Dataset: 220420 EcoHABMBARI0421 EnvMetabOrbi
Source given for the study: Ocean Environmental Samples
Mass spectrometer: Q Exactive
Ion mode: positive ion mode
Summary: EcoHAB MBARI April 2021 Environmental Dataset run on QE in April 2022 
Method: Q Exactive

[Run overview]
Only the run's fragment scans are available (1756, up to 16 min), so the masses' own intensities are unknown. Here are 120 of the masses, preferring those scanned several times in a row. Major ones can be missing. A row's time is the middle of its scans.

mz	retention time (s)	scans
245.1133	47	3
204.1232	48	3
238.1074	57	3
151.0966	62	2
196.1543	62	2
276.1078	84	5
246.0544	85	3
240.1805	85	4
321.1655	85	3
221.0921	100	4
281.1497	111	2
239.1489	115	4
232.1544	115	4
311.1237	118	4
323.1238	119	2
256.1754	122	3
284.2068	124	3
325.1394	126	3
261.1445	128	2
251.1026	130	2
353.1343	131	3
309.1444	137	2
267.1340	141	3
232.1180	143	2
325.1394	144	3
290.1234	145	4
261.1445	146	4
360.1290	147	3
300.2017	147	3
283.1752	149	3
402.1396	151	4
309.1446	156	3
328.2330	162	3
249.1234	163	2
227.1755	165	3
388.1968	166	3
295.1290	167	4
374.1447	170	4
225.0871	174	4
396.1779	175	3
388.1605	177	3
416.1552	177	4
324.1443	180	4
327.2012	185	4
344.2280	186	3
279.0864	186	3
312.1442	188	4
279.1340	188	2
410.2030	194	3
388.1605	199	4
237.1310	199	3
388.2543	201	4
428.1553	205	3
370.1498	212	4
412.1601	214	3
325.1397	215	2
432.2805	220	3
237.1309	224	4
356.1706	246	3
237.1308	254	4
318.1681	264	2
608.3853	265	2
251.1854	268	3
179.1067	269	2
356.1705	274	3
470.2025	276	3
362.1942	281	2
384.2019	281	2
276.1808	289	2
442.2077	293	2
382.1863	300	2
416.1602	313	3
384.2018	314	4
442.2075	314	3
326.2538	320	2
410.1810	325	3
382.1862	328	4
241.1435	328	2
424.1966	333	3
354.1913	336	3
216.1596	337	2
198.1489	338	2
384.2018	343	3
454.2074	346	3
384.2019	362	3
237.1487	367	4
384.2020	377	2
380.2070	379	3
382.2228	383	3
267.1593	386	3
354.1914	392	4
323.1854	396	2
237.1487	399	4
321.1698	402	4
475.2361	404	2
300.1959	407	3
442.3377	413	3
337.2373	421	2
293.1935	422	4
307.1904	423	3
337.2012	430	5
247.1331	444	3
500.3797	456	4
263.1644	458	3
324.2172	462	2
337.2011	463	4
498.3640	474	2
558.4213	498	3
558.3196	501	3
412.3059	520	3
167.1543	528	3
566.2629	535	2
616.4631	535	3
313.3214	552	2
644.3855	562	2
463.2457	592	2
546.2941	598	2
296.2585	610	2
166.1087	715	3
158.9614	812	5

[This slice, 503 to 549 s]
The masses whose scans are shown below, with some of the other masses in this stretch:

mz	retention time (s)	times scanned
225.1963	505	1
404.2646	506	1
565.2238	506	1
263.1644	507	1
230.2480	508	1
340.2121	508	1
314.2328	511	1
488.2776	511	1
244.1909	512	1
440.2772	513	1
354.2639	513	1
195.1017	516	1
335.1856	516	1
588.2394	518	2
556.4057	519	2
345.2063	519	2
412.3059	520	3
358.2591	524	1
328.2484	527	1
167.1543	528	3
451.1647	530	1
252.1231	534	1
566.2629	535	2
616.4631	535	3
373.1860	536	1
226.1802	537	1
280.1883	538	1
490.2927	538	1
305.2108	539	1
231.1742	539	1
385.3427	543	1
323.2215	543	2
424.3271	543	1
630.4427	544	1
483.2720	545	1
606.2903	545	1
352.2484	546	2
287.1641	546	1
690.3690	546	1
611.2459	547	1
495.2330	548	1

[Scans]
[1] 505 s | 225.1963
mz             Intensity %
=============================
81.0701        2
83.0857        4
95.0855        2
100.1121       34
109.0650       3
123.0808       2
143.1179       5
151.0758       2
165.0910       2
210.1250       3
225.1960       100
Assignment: Best structure, with high confidence: Dicyclohexylurea, O=C(NC1CCCCC1)NC1CCCCC1 (C13H24N2O, [M+H]+). Estimated probability 0.95. Likely class: Organic carbonic acids and derivatives.
Possible structures for C13H24N2O [M+H]+ (probability):
- Dicyclohexylurea, O=C(NC1CCCCC1)NC1CCCCC1, p=0.95
- none of these, p=0.05
Annotated peaks:
- 225.1960 = C13H25N2O+ (precursor)
- 143.1179 = C7H15N2O+ (*NC(=O)NC1CCCCC1)
- 123.0808 = C8H11O+
- 109.0650 = C7H9O+
- 100.1121 = C6H14N+ (*NC1CCCCC1)
- 95.0855 = C7H11+
- 83.0857 = C6H11+ (*C1CCCCC1)
- 81.0701 = C6H9+

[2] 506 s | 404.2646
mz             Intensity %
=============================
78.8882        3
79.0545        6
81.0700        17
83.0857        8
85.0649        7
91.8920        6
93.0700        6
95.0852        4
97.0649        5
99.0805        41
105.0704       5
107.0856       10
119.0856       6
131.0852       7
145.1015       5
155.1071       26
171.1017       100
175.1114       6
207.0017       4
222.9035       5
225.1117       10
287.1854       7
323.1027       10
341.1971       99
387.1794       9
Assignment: C20H38NO7+; most likely C20H34O7 as [M+NH4]+. No structure assigned. Estimated probability 0.89.
Annotated peaks:
- 341.1971 = C18H29O6+
- 287.1854 = C15H27O5+
- 175.1114 = C12H15O+
- 171.1017 = C9H15O3+
- 155.1071 = C9H15O2+
- 145.1015 = C11H13+
- 131.0852 = C10H11+
- 119.0856 = C9H11+
- 107.0856 = C8H11+
- 105.0704 = C8H9+
- 99.0805 = C6H11O+
- 97.0649 = C6H9O+
- 95.0852 = C7H11+
- 93.0700 = C7H9+
- 85.0649 = C5H9O+
- 83.0857 = C6H11+
- 81.0700 = C6H9+
- 79.0545 = C6H7+

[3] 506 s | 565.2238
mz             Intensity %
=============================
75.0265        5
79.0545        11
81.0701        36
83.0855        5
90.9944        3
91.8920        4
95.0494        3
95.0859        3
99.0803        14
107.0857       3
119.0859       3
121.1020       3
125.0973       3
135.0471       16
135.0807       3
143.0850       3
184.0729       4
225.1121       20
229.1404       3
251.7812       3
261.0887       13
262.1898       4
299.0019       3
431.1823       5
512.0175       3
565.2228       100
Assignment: Small ions: 135.0807 C9H11O+, 119.0859 C9H11+, 107.0857 C8H11+, 99.0803 C6H11O+, 95.0859 C7H11+, 95.0494 C6H7O+, 83.0855 C6H11+, 81.0701 C6H9+, 79.0545 C6H7+. No confident formula. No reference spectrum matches.

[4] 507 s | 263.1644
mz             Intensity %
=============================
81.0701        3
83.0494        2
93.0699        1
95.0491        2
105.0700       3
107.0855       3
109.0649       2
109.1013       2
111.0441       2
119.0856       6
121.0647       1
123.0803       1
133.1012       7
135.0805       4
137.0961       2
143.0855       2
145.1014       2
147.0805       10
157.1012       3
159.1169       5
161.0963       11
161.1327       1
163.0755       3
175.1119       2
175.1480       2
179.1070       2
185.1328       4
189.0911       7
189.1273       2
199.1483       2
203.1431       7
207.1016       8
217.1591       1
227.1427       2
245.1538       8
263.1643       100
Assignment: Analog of Eremofortin B (CC(C)=C1CC2(C)C(=CC1=O)C1OC1C(O)C2C); mass difference +14.0157, +CH2. So [M+H]+ of C16H22O3. The formula is firmer than the structure.
Annotated peaks:
- 263.1643 = C16H23O3+ (precursor)
- 245.1538 = C16H21O2+ loss of H2O
- 227.1427 = C16H19O+ loss of 2 H2O
- 217.1591 = C15H21O+ loss of CH2O2
- 207.1016 = C12H15O3+ loss of C4H8
- 203.1431 = C14H19O+ loss of C2H4O2
- 199.1483 = C15H19+ loss of CH2O2 + H2O
- 189.1273 = C13H17O+ loss of C3H6O2
- 189.0911 = C12H13O2+ loss of C4H10O
- 185.1328 = C14H17+ loss of C2H6O3
- 179.1070 = C11H15O2+ loss of C5H8O
- 175.1480 = C13H19+ loss of C3H4O3
- 175.1119 = C12H15O+ loss of C4H8O2
- 163.0755 = C10H11O2+
- 161.1327 = C12H17+
- 161.0963 = C11H13O+
- 159.1169 = C12H15+
- 157.1012 = C12H13+
- 147.0805 = C10H11O+
- 145.1014 = C11H13+
- 143.0855 = C11H11+
- 137.0961 = C9H13O+
- 135.0805 = C9H11O+
- 133.1012 = C10H13+
- 123.0803 = C8H11O+
- 121.0647 = C8H9O+
- 119.0856 = C9H11+
- 109.1013 = C8H13+
- 109.0649 = C7H9O+
- 107.0855 = C8H11+
- 105.0700 = C8H9+
- 93.0699 = C7H9+

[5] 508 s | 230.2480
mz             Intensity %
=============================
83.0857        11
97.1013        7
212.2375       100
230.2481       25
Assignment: C14H32NO+; most likely C14H31NO as [M+H]+. No structure assigned. Estimated probability 0.99.
Annotated peaks:
- 230.2481 = C14H32NO+ (precursor)
- 212.2375 = C14H30N+ loss of H2O
- 97.1013 = C7H13+
- 83.0857 = C6H11+

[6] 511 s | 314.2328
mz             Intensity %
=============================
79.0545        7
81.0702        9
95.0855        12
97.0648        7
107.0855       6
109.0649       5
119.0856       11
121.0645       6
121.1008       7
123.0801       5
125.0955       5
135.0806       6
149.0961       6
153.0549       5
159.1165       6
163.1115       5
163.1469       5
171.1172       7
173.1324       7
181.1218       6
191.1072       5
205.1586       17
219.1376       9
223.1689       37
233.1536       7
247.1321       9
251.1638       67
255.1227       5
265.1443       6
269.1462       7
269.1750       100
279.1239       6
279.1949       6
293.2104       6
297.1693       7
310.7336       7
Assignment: C17H32NO4+; most likely C17H28O4 as [M+NH4]+. No structure assigned. Estimated probability 0.89.
Annotated peaks:
- 279.1949 = C17H27O3+ loss of H2O + NH3
- 269.1750 = C15H25O4+ loss of C2H7N
- 251.1638 = C15H23O3+
- 233.1536 = C15H21O2+
- 223.1689 = C14H23O2+ loss of C3H9NO2
- 219.1376 = C14H19O2+
- 205.1586 = C14H21O+
- 181.1218 = C11H17O2+
- 171.1172 = C13H15+
- 163.1115 = C11H15O+
- 159.1165 = C12H15+
- 153.0549 = C8H9O3+
- 149.0961 = C10H13O+
- 135.0806 = C9H11O+
- 125.0955 = C8H13O+
- 123.0801 = C8H11O+
- 121.1008 = C9H13+
- 121.0645 = C8H9O+
- 119.0856 = C9H11+
- 109.0649 = C7H9O+
- 107.0855 = C8H11+
- 97.0648 = C6H9O+
- 95.0855 = C7H11+
- 81.0702 = C6H9+
- 79.0545 = C6H7+

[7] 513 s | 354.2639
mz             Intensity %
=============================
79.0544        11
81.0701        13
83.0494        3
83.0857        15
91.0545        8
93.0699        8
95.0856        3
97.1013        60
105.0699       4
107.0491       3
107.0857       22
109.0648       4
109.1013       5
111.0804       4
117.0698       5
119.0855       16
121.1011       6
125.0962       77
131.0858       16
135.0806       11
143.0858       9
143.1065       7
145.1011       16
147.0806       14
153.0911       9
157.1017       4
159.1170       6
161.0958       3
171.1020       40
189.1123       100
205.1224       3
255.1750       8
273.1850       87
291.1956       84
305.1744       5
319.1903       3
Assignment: C20H36NO4+; most likely C20H32O4 as [M+NH4]+. No structure assigned. Estimated probability 0.77.
Annotated peaks:
- 291.1956 = C18H27O3+
- 273.1850 = C18H25O2+
- 255.1750 = C18H23O+
- 189.1123 = C9H17O4+
- 171.1020 = C9H15O3+
- 159.1170 = C12H15+
- 157.1017 = C12H13+
- 153.0911 = C9H13O2+
- 147.0806 = C10H11O+
- 145.1011 = C11H13+
- 143.1065 = C8H15O2+
- 143.0858 = C11H11+
- 135.0806 = C9H11O+
- 131.0858 = C10H11+
- 125.0962 = C8H13O+
- 121.1011 = C9H13+
- 119.0855 = C9H11+
- 117.0698 = C9H9+
- 111.0804 = C7H11O+
- 109.1013 = C8H13+
- 109.0648 = C7H9O+
- 107.0857 = C8H11+
- 97.1013 = C7H13+
- 93.0699 = C7H9+
- 91.0545 = C7H7+
- 83.0857 = C6H11+
- 81.0701 = C6H9+
- 79.0544 = C6H7+

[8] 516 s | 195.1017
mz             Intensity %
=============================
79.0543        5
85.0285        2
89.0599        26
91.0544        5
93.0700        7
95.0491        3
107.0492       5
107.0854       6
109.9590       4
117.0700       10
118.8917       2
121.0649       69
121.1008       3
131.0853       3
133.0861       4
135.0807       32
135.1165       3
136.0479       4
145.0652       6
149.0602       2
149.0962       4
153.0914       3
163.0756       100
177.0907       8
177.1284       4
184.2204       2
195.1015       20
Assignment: C11H15O3+; most likely C11H14O3 as [M+H]+. No structure assigned. Estimated probability 0.73.
Annotated peaks:
- 195.1015 = C11H15O3+ (precursor)
- 177.0907 = C11H13O2+ loss of H2O
- 163.0756 = C10H11O2+ loss of CH4O
- 149.0962 = C10H13O+ loss of CH2O2
- 145.0652 = C10H9O+
- 135.0807 = C9H11O+ loss of C2H4O2
- 121.0649 = C8H9O+ loss of C3H6O2
- 117.0700 = C9H9+ loss of C2H6O3
- 107.0854 = C8H11+ loss of C3H4O3
- 107.0492 = C7H7O+ loss of C4H8O2
- 93.0700 = C7H9+
- 91.0544 = C7H7+
- 79.0543 = C6H7+

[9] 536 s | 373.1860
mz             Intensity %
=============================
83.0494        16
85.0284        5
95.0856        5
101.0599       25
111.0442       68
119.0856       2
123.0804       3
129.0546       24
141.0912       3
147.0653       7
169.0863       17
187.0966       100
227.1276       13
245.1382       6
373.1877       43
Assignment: Composition C18H29O8+; not identified further. Estimated probability 0.96.
Annotated peaks:
- 373.1877 = C18H29O8+ (precursor)
- 245.1382 = C12H21O5+
- 227.1276 = C12H19O4+
- 187.0966 = C9H15O4+
- 169.0863 = C9H13O3+
- 147.0653 = C6H11O4+
- 129.0546 = C6H9O3+
- 111.0442 = C6H7O2+
- 101.0599 = C5H9O2+
- 95.0856 = C7H11+
- 85.0284 = C4H5O2+
- 83.0494 = C5H7O+

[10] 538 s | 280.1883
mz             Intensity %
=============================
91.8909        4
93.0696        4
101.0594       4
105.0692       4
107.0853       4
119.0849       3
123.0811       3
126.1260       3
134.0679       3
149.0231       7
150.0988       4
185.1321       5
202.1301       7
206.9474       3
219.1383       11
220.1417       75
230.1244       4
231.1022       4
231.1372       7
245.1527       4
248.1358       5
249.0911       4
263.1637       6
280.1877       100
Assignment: Composition C14H27NNaO3+; not identified further. This ion alone may not settle the call.

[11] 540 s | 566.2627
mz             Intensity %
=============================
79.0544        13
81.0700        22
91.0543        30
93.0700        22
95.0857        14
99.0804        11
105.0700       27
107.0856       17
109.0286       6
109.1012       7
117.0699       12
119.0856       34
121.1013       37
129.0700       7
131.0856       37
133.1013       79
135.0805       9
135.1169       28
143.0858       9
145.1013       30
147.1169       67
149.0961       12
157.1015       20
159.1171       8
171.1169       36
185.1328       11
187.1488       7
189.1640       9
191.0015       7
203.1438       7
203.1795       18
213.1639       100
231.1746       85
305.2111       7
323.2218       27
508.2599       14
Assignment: Tentatively the lipid SQMG 16:4 (C25H40O11S, [M+NH4]+). Estimated probability 0.56.
Annotated peaks:
- 323.2218 = C19H31O4+
- 305.2111 = C19H29O3+
- 231.1746 = C16H23O+
- 213.1639 = C16H21+
- 203.1795 = C15H23+
- 203.1438 = C14H19O+
- 191.0015 = C6H7O5S+
- 189.1640 = C14H21+
- 187.1488 = C14H19+
- 185.1328 = C14H17+
- 171.1169 = C13H15+
- 159.1171 = C12H15+
- 157.1015 = C12H13+
- 149.0961 = C10H13O+
- 147.1169 = C11H15+
- 145.1013 = C11H13+
- 143.0858 = C11H11+
- 135.1169 = C10H15+
- 135.0805 = C9H11O+
- 133.1013 = C10H13+
- 131.0856 = C10H11+
- 129.0700 = C10H9+
- 121.1013 = C9H13+
- 119.0856 = C9H11+
- 117.0699 = C9H9+
- 109.1012 = C8H13+
- 109.0286 = C6H5O2+
- 107.0856 = C8H11+
- 105.0700 = C8H9+
- 99.0804 = C6H11O+
- 95.0857 = C7H11+
- 93.0700 = C7H9+
- 91.0543 = C7H7+
- 81.0700 = C6H9+
- 79.0544 = C6H7+

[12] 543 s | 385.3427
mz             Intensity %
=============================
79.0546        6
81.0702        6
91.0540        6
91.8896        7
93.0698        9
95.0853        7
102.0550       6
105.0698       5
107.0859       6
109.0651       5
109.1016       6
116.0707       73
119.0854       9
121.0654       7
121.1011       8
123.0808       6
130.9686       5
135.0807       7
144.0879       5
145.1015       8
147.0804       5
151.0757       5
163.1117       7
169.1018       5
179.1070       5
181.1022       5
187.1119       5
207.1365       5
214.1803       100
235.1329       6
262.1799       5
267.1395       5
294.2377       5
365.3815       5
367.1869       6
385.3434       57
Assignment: C22H45N2O3+; most likely C22H44N2O3 as [M+H]+. No structure assigned. This scan alone may not settle the call. Estimated probability 0.82.
Annotated peaks:
- 385.3434 = C22H45N2O3+ (precursor)
- 214.1803 = C12H24NO2+
- 187.1119 = C13H15O+
- 179.1070 = C11H15O2+
- 169.1018 = C13H13+
- 163.1117 = C11H15O+
- 151.0757 = C9H11O2+
- 147.0804 = C10H11O+
- 145.1015 = C11H13+
- 135.0807 = C9H11O+
- 123.0808 = C8H11O+
- 121.1011 = C9H13+
- 121.0654 = C8H9O+
- 119.0854 = C9H11+
- 116.0707 = C5H10NO2+
- 109.1016 = C8H13+
- 109.0651 = C7H9O+
- 107.0859 = C8H11+
- 105.0698 = C8H9+
- 102.0550 = C4H8NO2+
- 95.0853 = C7H11+
- 93.0698 = C7H9+
- 91.0540 = C7H7+
- 81.0702 = C6H9+
- 79.0546 = C6H7+

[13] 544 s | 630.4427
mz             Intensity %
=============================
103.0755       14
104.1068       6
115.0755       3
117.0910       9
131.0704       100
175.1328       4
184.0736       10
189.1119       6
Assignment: C30H64NO12+; most likely C30H60O12 as [M+NH4]+. No structure assigned. Estimated probability 0.95.
Possible structures for C30H60O12 [M+NH4]+ (probability):
- CC(O)COC(C)COC(C)COC(C)COC(C)COC(C)COC(C)COC(C)COC(C)COC(C)C(=O)O (in silico), p=0.09
- CC(O)COC(C)COC(C)COC(C)COC(C)COC(C)COC(C)COC(C)COC(C)COCCC(=O)O, p=0.06
- none of these, p=0.85
Annotated peaks:
- 189.1119 = C9H17O4+
- 131.0704 = C6H11O3+
- 117.0910 = C6H13O2+
- 103.0755 = C5H11O2+

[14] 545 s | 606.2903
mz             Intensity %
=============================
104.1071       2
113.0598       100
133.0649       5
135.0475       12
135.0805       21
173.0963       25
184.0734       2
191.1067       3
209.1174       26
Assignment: C31H44NO11+; most likely C31H40O11 as [M+NH4]+. No structure assigned. Estimated probability 0.78. Likely class: Benzene and substituted derivatives.
Annotated peaks:
- 209.1174 = C12H17O3+
- 173.0963 = C12H13O+
- 135.0805 = C9H11O+
- 133.0649 = C9H9O+
- 113.0598 = C6H9O2+

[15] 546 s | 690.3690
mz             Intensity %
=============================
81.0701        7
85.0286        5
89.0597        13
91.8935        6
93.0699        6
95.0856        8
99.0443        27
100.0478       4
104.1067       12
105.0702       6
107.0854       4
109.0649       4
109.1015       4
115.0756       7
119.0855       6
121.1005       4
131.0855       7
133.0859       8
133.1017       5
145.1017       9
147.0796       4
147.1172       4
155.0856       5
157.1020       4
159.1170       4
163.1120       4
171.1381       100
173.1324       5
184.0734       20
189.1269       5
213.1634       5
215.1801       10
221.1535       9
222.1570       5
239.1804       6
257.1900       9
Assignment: Composition C31H57NNaO14+; not identified further. This ion alone may not settle the call. Estimated probability 0.92.
Annotated peaks:
- 257.1900 = C18H25O+
- 239.1804 = C18H23+
- 221.1535 = C14H21O2+
- 215.1801 = C16H23+
- 213.1634 = C16H21+
- 189.1269 = C13H17O+
- 173.1324 = C13H17+
- 171.1381 = C10H19O2+
- 163.1120 = C11H15O+
- 159.1170 = C12H15+
- 157.1020 = C12H13+
- 155.0856 = C12H11+
- 147.1172 = C11H15+
- 147.0796 = C10H11O+
- 145.1017 = C11H13+
- 133.1017 = C10H13+
- 133.0859 = C6H13O3+
- 131.0855 = C10H11+
- 119.0855 = C9H11+
- 115.0756 = C6H11O2+
- 109.1015 = C8H13+
- 109.0649 = C7H9O+
- 107.0854 = C8H11+
- 105.0702 = C8H9+
- 104.1067 = C5H14NO+
- 99.0443 = C5H7O2+
- 95.0856 = C7H11+
- 93.0699 = C7H9+
- 89.0597 = C4H9O2+
- 85.0286 = C4H5O2+
- 81.0701 = C6H9+

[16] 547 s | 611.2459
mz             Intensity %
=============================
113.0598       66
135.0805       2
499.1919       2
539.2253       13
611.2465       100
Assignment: Appears at about the same time as scan 14, and together they fit one molecule, C31H40O11, as [M+NH4]+ there and [M+Na]+ here. The ion is then C31H40NaO11+.
Annotated peaks:
- 611.2465 = C31H40NaO11+ (precursor)
- 539.2253 = C28H36NaO9+ loss of C3H4O2
- 113.0598 = C6H9O2+

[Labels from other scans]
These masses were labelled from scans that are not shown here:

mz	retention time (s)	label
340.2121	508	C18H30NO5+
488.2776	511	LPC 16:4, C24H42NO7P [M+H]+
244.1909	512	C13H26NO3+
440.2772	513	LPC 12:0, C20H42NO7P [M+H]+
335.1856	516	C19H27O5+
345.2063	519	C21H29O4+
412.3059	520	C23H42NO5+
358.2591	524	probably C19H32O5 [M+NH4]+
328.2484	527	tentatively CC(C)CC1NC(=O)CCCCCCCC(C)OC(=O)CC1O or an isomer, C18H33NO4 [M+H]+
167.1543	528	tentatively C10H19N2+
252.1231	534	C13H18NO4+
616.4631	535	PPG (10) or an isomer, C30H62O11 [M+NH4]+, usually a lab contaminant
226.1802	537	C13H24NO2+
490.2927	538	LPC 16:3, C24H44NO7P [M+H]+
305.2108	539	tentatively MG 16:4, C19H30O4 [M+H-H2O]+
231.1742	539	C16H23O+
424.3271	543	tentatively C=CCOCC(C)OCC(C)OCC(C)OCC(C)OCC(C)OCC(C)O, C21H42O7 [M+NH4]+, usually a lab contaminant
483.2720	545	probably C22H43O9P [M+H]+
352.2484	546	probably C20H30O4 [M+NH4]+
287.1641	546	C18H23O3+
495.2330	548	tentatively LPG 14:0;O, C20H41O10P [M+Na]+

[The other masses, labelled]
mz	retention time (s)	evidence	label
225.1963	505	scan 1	Dicyclohexylurea, C13H24N2O [M+H]+, usually a lab contaminant
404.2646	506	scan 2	probably C20H34O7 [M+NH4]+
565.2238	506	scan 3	not assigned
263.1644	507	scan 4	probably C16H22O3 [M+H]+
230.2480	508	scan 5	probably C14H31NO [M+H]+
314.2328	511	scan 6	probably C17H28O4 [M+NH4]+
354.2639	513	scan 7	probably C20H32O4 [M+NH4]+
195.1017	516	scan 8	probably C11H14O3 [M+H]+
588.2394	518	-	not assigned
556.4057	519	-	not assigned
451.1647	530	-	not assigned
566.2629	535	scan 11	tentatively SQMG 16:4, C25H40O11S [M+NH4]+
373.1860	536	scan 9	C18H29O8+
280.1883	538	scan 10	probably C14H27NNaO3+
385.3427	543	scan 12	probably C22H44N2O3 [M+H]+
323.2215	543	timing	probably [M+H]+ of the molecule that gives 305.2108 (tentatively MG 16:4)
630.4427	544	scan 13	probably C30H60O12 [M+NH4]+
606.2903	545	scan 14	probably C31H40O11 [M+NH4]+
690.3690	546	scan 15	probably C31H57NNaO14+
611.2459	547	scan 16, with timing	probably [M+Na]+ of the molecule that gives 606.2903 (C31H40O11)

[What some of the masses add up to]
- At 539 s, 2 masses probably come from one molecule, tentatively MG 16:4 (C19H30O4): 305.2108 [M+H-H2O]+ and 323.2215 [M+H]+.
- At 545 s, 2 masses probably come from one molecule, C31H40O11: 606.2903 [M+NH4]+ and 611.2459 [M+Na]+.